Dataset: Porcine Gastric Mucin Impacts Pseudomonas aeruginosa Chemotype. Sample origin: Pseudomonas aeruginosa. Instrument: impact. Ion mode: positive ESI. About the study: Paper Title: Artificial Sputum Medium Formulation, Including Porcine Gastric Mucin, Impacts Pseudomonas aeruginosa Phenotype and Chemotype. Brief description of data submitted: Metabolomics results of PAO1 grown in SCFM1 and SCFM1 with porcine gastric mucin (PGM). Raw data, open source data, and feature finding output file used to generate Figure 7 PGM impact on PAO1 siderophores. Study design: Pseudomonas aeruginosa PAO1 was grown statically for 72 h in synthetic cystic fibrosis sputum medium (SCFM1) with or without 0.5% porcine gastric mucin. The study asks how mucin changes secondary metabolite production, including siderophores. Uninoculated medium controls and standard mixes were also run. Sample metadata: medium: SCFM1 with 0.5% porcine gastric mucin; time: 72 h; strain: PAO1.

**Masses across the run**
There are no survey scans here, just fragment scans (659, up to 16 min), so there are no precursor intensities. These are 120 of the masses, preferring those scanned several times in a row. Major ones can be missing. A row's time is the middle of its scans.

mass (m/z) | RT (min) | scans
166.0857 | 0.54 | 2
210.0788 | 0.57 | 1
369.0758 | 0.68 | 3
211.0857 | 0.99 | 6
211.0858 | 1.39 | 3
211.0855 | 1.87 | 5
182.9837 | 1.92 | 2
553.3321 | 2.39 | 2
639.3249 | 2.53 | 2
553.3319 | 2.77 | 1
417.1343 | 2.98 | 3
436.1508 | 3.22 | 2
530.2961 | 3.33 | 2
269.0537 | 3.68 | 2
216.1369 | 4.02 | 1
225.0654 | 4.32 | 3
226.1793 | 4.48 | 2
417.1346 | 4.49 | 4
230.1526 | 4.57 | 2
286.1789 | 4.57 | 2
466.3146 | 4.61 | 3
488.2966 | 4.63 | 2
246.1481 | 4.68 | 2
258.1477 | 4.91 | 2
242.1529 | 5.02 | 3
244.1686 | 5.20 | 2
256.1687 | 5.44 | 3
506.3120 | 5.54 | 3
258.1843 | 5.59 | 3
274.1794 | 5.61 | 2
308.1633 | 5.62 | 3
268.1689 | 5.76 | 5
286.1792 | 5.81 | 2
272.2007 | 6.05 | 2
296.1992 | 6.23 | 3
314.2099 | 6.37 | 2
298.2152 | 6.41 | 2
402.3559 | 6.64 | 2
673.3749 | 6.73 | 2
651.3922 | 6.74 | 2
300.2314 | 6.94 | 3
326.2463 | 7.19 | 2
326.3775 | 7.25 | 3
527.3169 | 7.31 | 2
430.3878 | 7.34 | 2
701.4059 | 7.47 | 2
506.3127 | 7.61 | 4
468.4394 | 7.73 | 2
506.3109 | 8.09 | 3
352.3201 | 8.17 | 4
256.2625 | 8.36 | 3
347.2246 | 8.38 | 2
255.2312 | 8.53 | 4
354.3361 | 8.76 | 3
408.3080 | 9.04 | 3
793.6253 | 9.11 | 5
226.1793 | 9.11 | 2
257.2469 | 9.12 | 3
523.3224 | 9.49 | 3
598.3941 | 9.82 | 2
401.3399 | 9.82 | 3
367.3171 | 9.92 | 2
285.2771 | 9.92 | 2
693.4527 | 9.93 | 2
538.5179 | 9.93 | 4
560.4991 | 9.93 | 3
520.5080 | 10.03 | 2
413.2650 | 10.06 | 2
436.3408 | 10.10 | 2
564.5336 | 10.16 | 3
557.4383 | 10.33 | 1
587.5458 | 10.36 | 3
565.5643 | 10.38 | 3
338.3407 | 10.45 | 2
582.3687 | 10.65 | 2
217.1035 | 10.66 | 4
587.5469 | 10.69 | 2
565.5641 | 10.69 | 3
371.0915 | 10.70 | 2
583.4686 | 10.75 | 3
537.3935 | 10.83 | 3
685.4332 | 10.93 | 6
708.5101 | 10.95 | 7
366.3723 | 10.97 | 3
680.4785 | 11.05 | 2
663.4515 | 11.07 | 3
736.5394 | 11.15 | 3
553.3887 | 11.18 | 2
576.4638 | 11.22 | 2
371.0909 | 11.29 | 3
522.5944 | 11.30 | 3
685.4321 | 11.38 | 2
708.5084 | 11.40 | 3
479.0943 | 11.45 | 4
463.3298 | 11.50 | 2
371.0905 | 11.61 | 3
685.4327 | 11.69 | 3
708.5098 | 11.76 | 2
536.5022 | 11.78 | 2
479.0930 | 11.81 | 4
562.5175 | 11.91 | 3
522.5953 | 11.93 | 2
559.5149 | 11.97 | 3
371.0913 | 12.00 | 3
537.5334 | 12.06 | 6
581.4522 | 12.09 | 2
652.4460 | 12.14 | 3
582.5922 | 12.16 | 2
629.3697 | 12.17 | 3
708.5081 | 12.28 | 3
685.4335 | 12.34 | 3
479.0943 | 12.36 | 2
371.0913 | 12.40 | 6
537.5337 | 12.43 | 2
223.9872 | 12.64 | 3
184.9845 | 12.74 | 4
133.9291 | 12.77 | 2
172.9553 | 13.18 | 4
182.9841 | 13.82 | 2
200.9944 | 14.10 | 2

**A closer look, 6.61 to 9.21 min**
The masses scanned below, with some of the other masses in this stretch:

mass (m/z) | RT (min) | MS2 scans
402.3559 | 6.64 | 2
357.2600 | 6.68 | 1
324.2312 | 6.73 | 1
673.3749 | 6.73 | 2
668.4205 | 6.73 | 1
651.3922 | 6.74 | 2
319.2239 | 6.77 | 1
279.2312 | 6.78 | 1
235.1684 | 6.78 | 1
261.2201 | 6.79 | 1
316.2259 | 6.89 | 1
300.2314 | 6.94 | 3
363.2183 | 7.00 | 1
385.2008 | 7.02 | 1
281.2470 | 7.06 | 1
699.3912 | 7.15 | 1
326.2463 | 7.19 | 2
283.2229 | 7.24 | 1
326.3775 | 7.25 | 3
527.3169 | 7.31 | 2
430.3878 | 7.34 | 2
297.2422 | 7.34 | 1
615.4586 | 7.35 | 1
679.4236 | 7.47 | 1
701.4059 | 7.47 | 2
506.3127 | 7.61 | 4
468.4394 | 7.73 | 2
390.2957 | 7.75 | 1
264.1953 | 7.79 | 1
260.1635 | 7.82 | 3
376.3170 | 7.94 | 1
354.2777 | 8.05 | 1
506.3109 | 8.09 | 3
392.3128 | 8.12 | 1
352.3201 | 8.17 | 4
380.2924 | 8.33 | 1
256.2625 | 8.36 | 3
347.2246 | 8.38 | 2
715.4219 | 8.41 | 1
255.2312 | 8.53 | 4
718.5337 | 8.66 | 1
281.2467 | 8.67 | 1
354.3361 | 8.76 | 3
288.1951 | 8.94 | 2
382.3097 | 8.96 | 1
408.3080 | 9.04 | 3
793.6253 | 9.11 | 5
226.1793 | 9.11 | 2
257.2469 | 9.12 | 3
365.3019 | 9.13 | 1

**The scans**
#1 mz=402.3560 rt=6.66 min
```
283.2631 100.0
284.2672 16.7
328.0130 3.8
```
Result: [M]+ of C23H48NO4; probably 2-hexadecanoyloxyethyl-bis(2-hydroxyethyl)-methylazanium, CCCCCCCCCCCCCCCC(=O)OCC[N+](C)(CCO)CCO or a near isomer. Estimated probability 0.70.
Peaks: 283.2631 C18H35O2+

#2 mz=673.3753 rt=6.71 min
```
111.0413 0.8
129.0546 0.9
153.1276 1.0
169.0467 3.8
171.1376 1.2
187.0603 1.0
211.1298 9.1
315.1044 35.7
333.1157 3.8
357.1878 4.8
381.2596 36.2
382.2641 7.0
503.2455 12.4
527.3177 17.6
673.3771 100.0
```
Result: Tentatively Rha-Rha-C10-C10, CCCCCCCC(CC(=O)O)OC(=O)CC(CCCCCCC)OC1OC(C)C(O)C(O)C1OC1OC(C)C(O)C(O)C1O or a related isomer (C32H58O13, [M+Na]+). Estimated probability 0.66. Class: Fatty Acyls.
Peaks: 169.0467 C6H10NaO4+; 211.1298 C10H20NaO3+; 315.1044 C12H20NaO8+; 381.2596 C20H38NaO5+; 527.3177 C26H48NaO9+; 673.3771 precursor

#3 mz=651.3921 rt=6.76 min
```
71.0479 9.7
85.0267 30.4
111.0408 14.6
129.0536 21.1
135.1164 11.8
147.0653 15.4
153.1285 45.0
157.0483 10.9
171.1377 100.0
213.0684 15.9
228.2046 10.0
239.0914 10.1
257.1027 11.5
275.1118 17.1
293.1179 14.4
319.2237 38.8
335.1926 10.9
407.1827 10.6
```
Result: Appears at about the same time as scan 2, and together they fit one molecule, C32H58O13, as [M+Na]+ there and [M+H]+ here. So this ion is probably C32H59O13+.
Peaks: 129.0536 C6H9O3+; 135.1164 C10H15+; 147.0653 C6H11O4+; 157.0483 C7H9O4+; 171.1377 C10H19O2+; 213.0684 C17H9+; 239.0914 C12H15O5+; 275.1118 C12H19O7+; 293.1179 C19H17O3+
Structure candidates for C32H58O13 [M+H]+, most likely first: Rha-Rha-C10-C10, CCCCCCCC(CC(=O)O)OC(=O)CC(CCCCCCC)OC1OC(C)C(O)C(O)C1OC1OC(C)C(O)C(O)C1O (0.39); CCCCCCCC(CC(=O)O)OC(=O)CC(CCCCCCC)OC1OC(C)C(O)C(OC2OC(C)C(O)C(O)C2O)C1O (0.13); something else (0.48)

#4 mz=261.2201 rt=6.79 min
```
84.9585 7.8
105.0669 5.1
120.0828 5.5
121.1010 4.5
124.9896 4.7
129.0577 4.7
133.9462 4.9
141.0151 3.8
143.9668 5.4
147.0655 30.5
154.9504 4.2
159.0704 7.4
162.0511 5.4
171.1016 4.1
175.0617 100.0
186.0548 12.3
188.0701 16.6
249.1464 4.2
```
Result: Composition C18H29O+; not identified further. Another ion of the same compound would help confirm this. Some main peaks are unassigned, so the spectrum may be mixed.

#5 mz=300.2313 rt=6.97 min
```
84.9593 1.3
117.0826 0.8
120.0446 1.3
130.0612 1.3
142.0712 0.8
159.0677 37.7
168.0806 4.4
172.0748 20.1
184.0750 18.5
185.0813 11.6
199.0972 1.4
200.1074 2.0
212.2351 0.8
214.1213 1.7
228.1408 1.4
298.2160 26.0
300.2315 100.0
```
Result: Formula candidates: C20H30NO+, score 0.87. If right, neutral C20H29NO, [M+H]+. Under C20H30NO+: fragment formulas: 214.1213 C14H16NO+, 200.1074 C13H14NO+, 172.0748 C11H10NO+.

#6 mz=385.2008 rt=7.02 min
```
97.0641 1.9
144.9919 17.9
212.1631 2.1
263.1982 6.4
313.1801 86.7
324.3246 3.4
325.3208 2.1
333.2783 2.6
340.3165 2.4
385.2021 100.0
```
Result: Tentative composition C18H34NaO5S+. Estimated probability 0.71.
Peaks: 144.9919 C3H6NaO3S+; 313.1801 C15H30NaO3S+ loss of C3H4O2; 385.2021 precursor
Structure candidates for C18H34O5S [M+Na]+, most likely first: CCCCCCCCCCCCOC(=O)CCS(=O)CCC(=O)O (in silico) (0.13); something else (0.87)

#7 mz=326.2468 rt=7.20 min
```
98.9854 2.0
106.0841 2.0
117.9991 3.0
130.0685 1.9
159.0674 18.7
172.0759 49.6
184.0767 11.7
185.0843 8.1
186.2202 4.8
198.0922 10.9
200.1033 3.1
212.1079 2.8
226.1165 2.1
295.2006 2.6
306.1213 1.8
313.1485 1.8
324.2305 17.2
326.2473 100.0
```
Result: C22H32NO+; most likely C22H31NO as [M+H]+. No structure assigned. Estimated probability 0.90. Class: Quinolines and derivatives. A better scan would help confirm this.
Peaks: 159.0674 C10H9NO+•; 172.0759 C11H10NO+; 326.2473 precursor
Structure candidates for C22H31NO [M+H]+, most likely first: 2-[(E)-tridec-4-enyl]-1H-quinolin-4-one, CCCCCCCCC=CCCCc1cc(=O)c2ccccc2[nH]1 (0.41); 3-[(E)-dodec-1-enyl]-2-methyl-1H-quinolin-4-one, CCCCCCCCCCC=Cc1c(C)[nH]c2ccccc2c1=O (0.04); something else (0.55)

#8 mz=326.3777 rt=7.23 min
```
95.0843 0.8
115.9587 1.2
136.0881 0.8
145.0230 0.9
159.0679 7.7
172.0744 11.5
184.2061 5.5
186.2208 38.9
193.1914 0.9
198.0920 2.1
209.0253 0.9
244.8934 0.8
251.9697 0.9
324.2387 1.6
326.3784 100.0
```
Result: [M]+ of C22H48N: Didecyl-dimethylammonium, CCCCCCCCCC[N+](C)(C)CCCCCCCCCC, or an isomer much like it. Estimated probability 0.95.
Peaks: 184.2061 C12H26N+; 186.2208 C12H28N+; 326.3784 precursor

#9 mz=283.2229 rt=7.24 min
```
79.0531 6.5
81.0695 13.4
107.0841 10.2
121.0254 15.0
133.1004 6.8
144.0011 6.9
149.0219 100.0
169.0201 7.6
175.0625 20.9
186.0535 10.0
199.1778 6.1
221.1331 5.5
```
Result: Low-mass fragments fit 81.0695 C6H9+, 79.0531 C6H7+.

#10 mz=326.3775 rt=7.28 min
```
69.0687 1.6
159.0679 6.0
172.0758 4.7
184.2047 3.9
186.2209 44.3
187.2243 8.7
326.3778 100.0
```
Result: [M]+ of C22H48N: Didecyl-dimethylammonium, CCCCCCCCCC[N+](C)(C)CCCCCCCCCC, or an isomer much like it. Estimated probability 0.97.
Peaks: 184.2047 C12H26N+; 186.2209 C12H28N+; 326.3778 precursor

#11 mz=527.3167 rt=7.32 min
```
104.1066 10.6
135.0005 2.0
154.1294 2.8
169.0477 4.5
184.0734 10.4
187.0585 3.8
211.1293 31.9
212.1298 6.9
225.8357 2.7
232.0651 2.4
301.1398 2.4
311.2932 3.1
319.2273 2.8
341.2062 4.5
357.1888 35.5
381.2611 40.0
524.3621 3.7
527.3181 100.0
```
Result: [M+Na]+ of C26H48O9; probably Rha-C10-C10, CCCCCCCC(CC(=O)O)OC(=O)CC(CCCCCCC)OC1OC(C)C(O)C(O)C1O or a near isomer. Estimated probability 0.76. Class: Fatty Acyls.
Peaks: 187.0585 C8H11O5+; 211.1293 C10H20NaO3+; 311.2932 C20H39O2+; 381.2611 C20H38NaO5+; 527.3181 precursor

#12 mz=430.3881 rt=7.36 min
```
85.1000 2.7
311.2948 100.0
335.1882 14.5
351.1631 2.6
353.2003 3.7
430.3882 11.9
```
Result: Tentative composition C25H52NO4+. Estimated probability 0.67.
Peaks: 311.2948 C20H39O2+; 430.3882 precursor

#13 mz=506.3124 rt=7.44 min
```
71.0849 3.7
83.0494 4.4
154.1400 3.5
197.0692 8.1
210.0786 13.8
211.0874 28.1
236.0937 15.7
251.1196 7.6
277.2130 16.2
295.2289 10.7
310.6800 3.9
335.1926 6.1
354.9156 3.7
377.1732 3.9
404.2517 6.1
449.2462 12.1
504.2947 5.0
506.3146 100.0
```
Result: Low-mass fragments fit 83.0494 C5H7O+, 71.0849 C5H11+.

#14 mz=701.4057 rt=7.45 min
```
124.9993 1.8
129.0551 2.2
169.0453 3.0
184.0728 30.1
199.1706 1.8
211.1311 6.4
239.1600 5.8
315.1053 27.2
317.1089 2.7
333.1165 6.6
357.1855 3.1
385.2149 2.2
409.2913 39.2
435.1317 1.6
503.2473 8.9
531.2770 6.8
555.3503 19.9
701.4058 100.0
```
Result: Neutral losses: C6H10O4 to 555.3503. Low-mass fragments fit 129.0551 C6H9O3+.

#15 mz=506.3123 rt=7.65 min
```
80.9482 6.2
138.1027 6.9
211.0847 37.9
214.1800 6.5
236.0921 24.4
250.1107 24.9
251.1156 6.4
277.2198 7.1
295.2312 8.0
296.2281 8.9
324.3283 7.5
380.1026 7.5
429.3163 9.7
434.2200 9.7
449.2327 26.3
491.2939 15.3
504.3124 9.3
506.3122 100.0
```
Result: Unknown.

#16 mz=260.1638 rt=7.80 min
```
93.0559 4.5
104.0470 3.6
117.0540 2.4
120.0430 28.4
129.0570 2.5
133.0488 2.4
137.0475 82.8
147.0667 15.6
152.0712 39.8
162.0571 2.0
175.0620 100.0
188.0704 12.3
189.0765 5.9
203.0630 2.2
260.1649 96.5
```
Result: [M+H]+ of C16H21NO2; best candidate, uncertain: 2-heptyl-3-hydroxy-4(1H)-Quinolone, CCCCCCCc1nc2ccccc2c(O)c1O. Estimated probability 0.60. Class: Quinolines and derivatives. A better scan would help confirm this.
Peaks: 137.0475 C7H7NO2+•; 147.0667 C9H9NO+•; 175.0620 C10H9NO2+•; 188.0704 C11H10NO2+ loss of C5H12; 260.1649 precursor
Structure candidates for C16H21NO2 [M+H]+, most likely first: 2-heptyl-3-hydroxy-4(1H)-Quinolone, CCCCCCCc1nc2ccccc2c(O)c1O (0.60); 2-heptan-2-yl-3-hydroxy-1H-quinolin-4-one, CCCCCC(C)c1[nH]c2ccccc2c(=O)c1O (0.04); something else (0.36)

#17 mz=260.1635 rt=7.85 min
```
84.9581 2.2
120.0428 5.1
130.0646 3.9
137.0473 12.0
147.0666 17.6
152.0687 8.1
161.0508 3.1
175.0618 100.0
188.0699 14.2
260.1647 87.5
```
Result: Level 3: C16H21NO2 | [M+H]+ | 2-heptyl-3-hydroxy-4(1H)-Quinolone or isomer | CCCCCCCc1[nH]c2ccccc2c(=O)c1O.
Peaks: 130.0646 C9H8N+; 147.0666 C9H9NO+•; 175.0618 C10H9NO2+•; 188.0699 C11H10NO2+ loss of C5H12; 260.1647 precursor

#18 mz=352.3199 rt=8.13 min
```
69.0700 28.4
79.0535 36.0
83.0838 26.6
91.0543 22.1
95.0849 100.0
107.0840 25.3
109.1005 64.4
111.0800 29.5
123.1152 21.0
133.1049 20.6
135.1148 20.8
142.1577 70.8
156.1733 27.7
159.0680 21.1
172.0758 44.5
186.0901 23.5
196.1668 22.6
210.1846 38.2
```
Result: Composition C22H42NO2+; not identified further. Estimated probability 0.97.
Peaks: 69.0700 C5H9+; 79.0535 C6H7+; 91.0543 C7H7+; 95.0849 C7H11+; 109.1005 C8H13+; 111.0800 C7H11O+; 156.1733 C10H22N+; 210.1846 C13H24NO+

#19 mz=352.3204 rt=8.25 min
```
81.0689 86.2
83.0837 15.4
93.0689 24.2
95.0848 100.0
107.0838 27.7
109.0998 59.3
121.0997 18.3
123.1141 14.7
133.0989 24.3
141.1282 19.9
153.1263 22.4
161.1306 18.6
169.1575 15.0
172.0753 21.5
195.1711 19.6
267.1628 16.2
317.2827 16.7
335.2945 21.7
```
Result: Composition C22H42NO2+; not identified further. Estimated probability 0.97.
Peaks: 81.0689 C6H9+; 93.0689 C7H9+; 95.0848 C7H11+; 153.1263 C10H17O+; 169.1575 C11H21O+; 317.2827 C22H37O+ loss of H2O + NH3; 335.2945 C22H39O2+ loss of NH3

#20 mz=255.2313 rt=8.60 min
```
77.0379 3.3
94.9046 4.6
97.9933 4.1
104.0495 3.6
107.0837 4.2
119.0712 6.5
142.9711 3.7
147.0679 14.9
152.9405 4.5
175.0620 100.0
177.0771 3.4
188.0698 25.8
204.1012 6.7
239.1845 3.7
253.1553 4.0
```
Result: Tentative composition C16H31O2+. A better scan would help confirm this. Some main peaks are unassigned, so the spectrum may be mixed.

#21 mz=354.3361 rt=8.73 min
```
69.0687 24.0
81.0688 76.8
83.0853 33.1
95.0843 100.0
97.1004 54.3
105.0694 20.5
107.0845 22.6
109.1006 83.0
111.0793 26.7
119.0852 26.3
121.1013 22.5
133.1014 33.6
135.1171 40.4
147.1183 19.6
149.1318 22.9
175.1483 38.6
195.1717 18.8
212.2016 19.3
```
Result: C22H44NO2+; most likely C22H43NO2 as [M+H]+. No structure assigned. A better scan would help confirm this. Estimated probability 0.71.
Peaks: 69.0687 C5H9+; 81.0688 C6H9+; 83.0853 C6H11+; 95.0843 C7H11+; 97.1004 C7H13+; 105.0694 C8H9+; 107.0845 C8H11+; 109.1006 C8H13+; 111.0793 C7H11O+; 119.0852 C9H11+; 121.1013 C9H13+; 133.1014 C10H13+; 135.1171 C10H15+; 149.1318 C11H17+; 175.1483 C13H19+
Structure candidates for C22H43NO2 [M+H]+, most likely first: 2-aminobutyl (Z)-octadec-9-enoate, CCCCCCCCC=CCCCCCCCC(=O)OCC(N)CC (0.16); something else (0.84)

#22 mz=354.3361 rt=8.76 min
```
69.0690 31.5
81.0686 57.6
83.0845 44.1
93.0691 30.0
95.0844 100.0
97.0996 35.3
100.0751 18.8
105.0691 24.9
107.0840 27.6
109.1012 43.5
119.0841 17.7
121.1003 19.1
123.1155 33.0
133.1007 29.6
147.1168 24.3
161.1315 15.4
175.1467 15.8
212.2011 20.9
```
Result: C22H44NO2+; most likely C22H43NO2 as [M+H]+. No structure assigned. Estimated probability 0.73.
Peaks: 69.0690 C5H9+; 83.0845 C6H11+; 93.0691 C7H9+; 95.0844 C7H11+; 100.0751 C5H10NO+; 105.0691 C8H9+; 109.1012 C8H13+; 121.1003 C9H13+; 123.1155 C9H15+; 133.1007 C10H13+; 147.1168 C11H15+; 161.1315 C12H17+; 175.1467 C13H19+; 212.2011 C13H26NO+

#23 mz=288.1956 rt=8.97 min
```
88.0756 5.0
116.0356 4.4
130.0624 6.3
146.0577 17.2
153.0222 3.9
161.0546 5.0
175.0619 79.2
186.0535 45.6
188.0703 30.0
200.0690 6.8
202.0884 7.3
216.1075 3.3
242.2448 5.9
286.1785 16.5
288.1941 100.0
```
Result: Tentative composition C18H26NO2+. Estimated probability 0.89. Class: Quinolines and derivatives. A better scan would help confirm this.
Peaks: 88.0756 C4H10NO+; 175.0619 C10H9NO2+•; 188.0703 C11H10NO2+; 288.1941 precursor

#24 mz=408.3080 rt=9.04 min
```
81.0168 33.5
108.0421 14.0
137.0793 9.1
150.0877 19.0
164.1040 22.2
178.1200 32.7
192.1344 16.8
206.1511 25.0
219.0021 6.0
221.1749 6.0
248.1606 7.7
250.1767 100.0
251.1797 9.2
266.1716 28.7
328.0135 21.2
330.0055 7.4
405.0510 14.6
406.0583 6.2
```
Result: C22H43NNaO4+; most likely C22H43NO4 as [M+Na]+. No structure assigned. A better scan would help confirm this. Estimated probability 0.71.
Peaks: 108.0421 C4H7NNaO+; 150.0877 C7H13NNaO+; 164.1040 C8H15NNaO+; 178.1200 C9H17NNaO+; 192.1344 C10H19NNaO+; 206.1511 C11H21NNaO+; 221.1749 C11H25O4+; 248.1606 C13H23NNaO2+; 250.1767 C13H25NNaO2+; 266.1716 C13H25NNaO3+

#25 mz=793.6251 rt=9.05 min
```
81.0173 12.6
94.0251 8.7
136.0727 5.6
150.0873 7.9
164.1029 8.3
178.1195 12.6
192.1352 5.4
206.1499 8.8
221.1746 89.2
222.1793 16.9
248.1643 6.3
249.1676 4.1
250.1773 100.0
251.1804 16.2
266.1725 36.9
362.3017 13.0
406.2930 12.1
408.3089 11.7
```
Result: Elutes with scan 24, and the two masses fit one molecule, C22H43NO4, as [M+Na]+ there and [2M+Na]+ here. That would make the ion C44H86N2NaO8+.
Peaks: 94.0251 C3H5NNaO+; 136.0727 C6H11NNaO+; 178.1195 C9H17NNaO+; 192.1352 C10H19NNaO+; 206.1499 C11H21NNaO+; 221.1746 C11H25O4+; 248.1643 C15H22NO2+; 249.1676 C12H25O5+; 250.1773 C13H25NNaO2+; 266.1725 C13H25NNaO3+; 362.3017 C21H41NNaO2+

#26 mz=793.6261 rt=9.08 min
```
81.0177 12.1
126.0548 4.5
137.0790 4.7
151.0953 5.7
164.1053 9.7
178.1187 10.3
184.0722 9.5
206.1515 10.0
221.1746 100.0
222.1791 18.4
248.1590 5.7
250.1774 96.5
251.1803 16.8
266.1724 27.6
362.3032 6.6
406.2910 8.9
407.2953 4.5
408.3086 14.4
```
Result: Comes out with scan 24, and together they fit one molecule, C22H43NO4, as [M+Na]+ there and [2M+Na]+ here. That would make the ion C44H86N2NaO8+.
Peaks: 126.0548 C6H8NO2+; 151.0953 C6H15O4+; 178.1187 C9H17NNaO+; 206.1515 C11H21NNaO+; 221.1746 C11H25O4+; 250.1774 C13H25NNaO2+; 266.1724 C13H25NNaO3+; 406.2910 C22H41NNaO4+; 407.2953 C28H39O2+

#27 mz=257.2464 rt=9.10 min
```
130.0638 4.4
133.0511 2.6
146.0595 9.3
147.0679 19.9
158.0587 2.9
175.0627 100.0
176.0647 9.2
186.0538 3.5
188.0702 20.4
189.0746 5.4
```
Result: Tentative composition C16H33O2+. A better scan would help confirm this. Some main peaks are unassigned, so the spectrum may be mixed.

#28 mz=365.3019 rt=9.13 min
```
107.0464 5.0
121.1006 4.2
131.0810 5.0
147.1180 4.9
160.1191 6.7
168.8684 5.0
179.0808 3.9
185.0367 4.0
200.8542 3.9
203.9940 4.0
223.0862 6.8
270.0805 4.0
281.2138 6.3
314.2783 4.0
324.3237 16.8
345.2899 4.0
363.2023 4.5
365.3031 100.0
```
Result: Low-mass fragments fit 131.0810 C5H11N2O2+, 121.1006 C9H13+.

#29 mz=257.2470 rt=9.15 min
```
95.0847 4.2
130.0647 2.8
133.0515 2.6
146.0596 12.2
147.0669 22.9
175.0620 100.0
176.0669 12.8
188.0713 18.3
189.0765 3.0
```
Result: C16H33O2+; most likely C16H32O2 as [M+H]+. No structure assigned. Some main peaks are unassigned, so the spectrum may be mixed.

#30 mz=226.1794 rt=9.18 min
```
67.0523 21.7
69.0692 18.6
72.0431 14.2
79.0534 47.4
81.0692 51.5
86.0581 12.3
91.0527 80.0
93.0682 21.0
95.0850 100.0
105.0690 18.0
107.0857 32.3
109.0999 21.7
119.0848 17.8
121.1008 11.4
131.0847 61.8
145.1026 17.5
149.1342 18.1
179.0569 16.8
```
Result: Composition C13H24NO2+; not identified further. Estimated probability 0.99.
Peaks: 69.0692 C5H9+; 79.0534 C6H7+; 81.0692 C6H9+; 95.0850 C7H11+; 105.0690 C8H9+; 107.0857 C8H11+; 109.0999 C8H13+; 119.0848 C9H11+; 121.1008 C9H13+; 131.0847 C10H11+

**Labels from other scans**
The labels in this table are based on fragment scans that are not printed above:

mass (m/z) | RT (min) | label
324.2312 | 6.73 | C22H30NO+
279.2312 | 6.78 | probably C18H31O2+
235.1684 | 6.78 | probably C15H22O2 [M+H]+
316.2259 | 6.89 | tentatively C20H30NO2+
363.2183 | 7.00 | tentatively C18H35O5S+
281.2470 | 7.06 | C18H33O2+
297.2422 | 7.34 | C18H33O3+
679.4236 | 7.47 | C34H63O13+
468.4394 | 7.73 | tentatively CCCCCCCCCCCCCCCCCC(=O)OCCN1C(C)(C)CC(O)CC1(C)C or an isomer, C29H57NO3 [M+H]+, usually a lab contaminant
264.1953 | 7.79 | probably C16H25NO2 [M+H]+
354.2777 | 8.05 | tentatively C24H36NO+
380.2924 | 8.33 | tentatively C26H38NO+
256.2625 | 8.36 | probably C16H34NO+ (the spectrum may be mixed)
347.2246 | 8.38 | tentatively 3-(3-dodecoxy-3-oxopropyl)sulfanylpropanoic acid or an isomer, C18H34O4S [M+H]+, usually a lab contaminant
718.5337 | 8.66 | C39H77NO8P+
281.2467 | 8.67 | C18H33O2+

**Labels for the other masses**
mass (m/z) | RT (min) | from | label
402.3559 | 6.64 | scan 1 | likely 2-hexadecanoyloxyethyl-bis(2-hydroxyethyl)-methylazanium or an isomer, C23H48NO4 [M]+, usually a lab contaminant
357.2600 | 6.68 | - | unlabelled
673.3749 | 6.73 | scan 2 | tentatively Rha-Rha-C10-C10 or an isomer, C32H58O13 [M+Na]+
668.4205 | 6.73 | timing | probably [M+NH4]+ of the molecule that gives 673.3749 (tentatively Rha-Rha-C10-C10 or an isomer)
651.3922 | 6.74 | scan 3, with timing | probably [M+H]+ of the molecule that gives 673.3749 (tentatively Rha-Rha-C10-C10 or an isomer)
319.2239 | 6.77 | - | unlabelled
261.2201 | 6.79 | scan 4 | probably C18H29O+ (the spectrum may be mixed)
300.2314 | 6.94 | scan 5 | unlabelled
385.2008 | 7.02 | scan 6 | tentatively C18H34NaO5S+
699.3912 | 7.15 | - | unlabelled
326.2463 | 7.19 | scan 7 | probably C22H31NO [M+H]+
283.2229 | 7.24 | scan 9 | unlabelled
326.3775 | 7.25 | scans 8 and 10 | Didecyl-dimethylammonium or an isomer, C22H48N [M]+, usually a lab contaminant
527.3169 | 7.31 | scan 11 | likely Rha-C10-C10 or an isomer, C26H48O9 [M+Na]+
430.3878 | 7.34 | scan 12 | tentatively C25H52NO4+
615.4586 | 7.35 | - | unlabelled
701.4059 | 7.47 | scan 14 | unlabelled
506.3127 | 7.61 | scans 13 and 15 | unlabelled
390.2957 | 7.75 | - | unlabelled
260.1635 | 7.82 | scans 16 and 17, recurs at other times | tentatively 2-heptyl-3-hydroxy-4(1H)-Quinolone, C16H21NO2 [M+H]+ (perhaps background, or a peak's tail)
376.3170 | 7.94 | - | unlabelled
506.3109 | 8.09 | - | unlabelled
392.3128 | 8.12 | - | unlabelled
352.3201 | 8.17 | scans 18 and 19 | C22H42NO2+
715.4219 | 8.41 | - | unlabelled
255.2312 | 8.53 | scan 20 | tentatively C16H31O2+ (the spectrum may be mixed)
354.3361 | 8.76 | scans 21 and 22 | probably C22H43NO2 [M+H]+
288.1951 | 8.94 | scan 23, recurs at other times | tentatively C18H26NO2+ (perhaps background, or a peak's tail)
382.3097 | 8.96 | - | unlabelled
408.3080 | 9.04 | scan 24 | probably C22H43NO4 [M+Na]+
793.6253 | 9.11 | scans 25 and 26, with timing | probably [2M+Na]+ of the molecule that gives 408.3080 (C22H43NO4)
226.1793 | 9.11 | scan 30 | C13H24NO2+
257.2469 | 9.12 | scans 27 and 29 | probably C16H32O2 [M+H]+ (the spectrum may be mixed)
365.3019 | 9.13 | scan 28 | unlabelled

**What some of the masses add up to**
- At 6.73 min, 3 masses probably come from one molecule, tentatively Rha-Rha-C10-C10 or an isomer (C32H58O13): 673.3749 [M+Na]+, 651.3922 [M+H]+ and 668.4205 [M+NH4]+.
- At 9.04 min, 2 masses probably come from one molecule, C22H43NO4: 408.3080 [M+Na]+ and 793.6253 [2M+Na]+.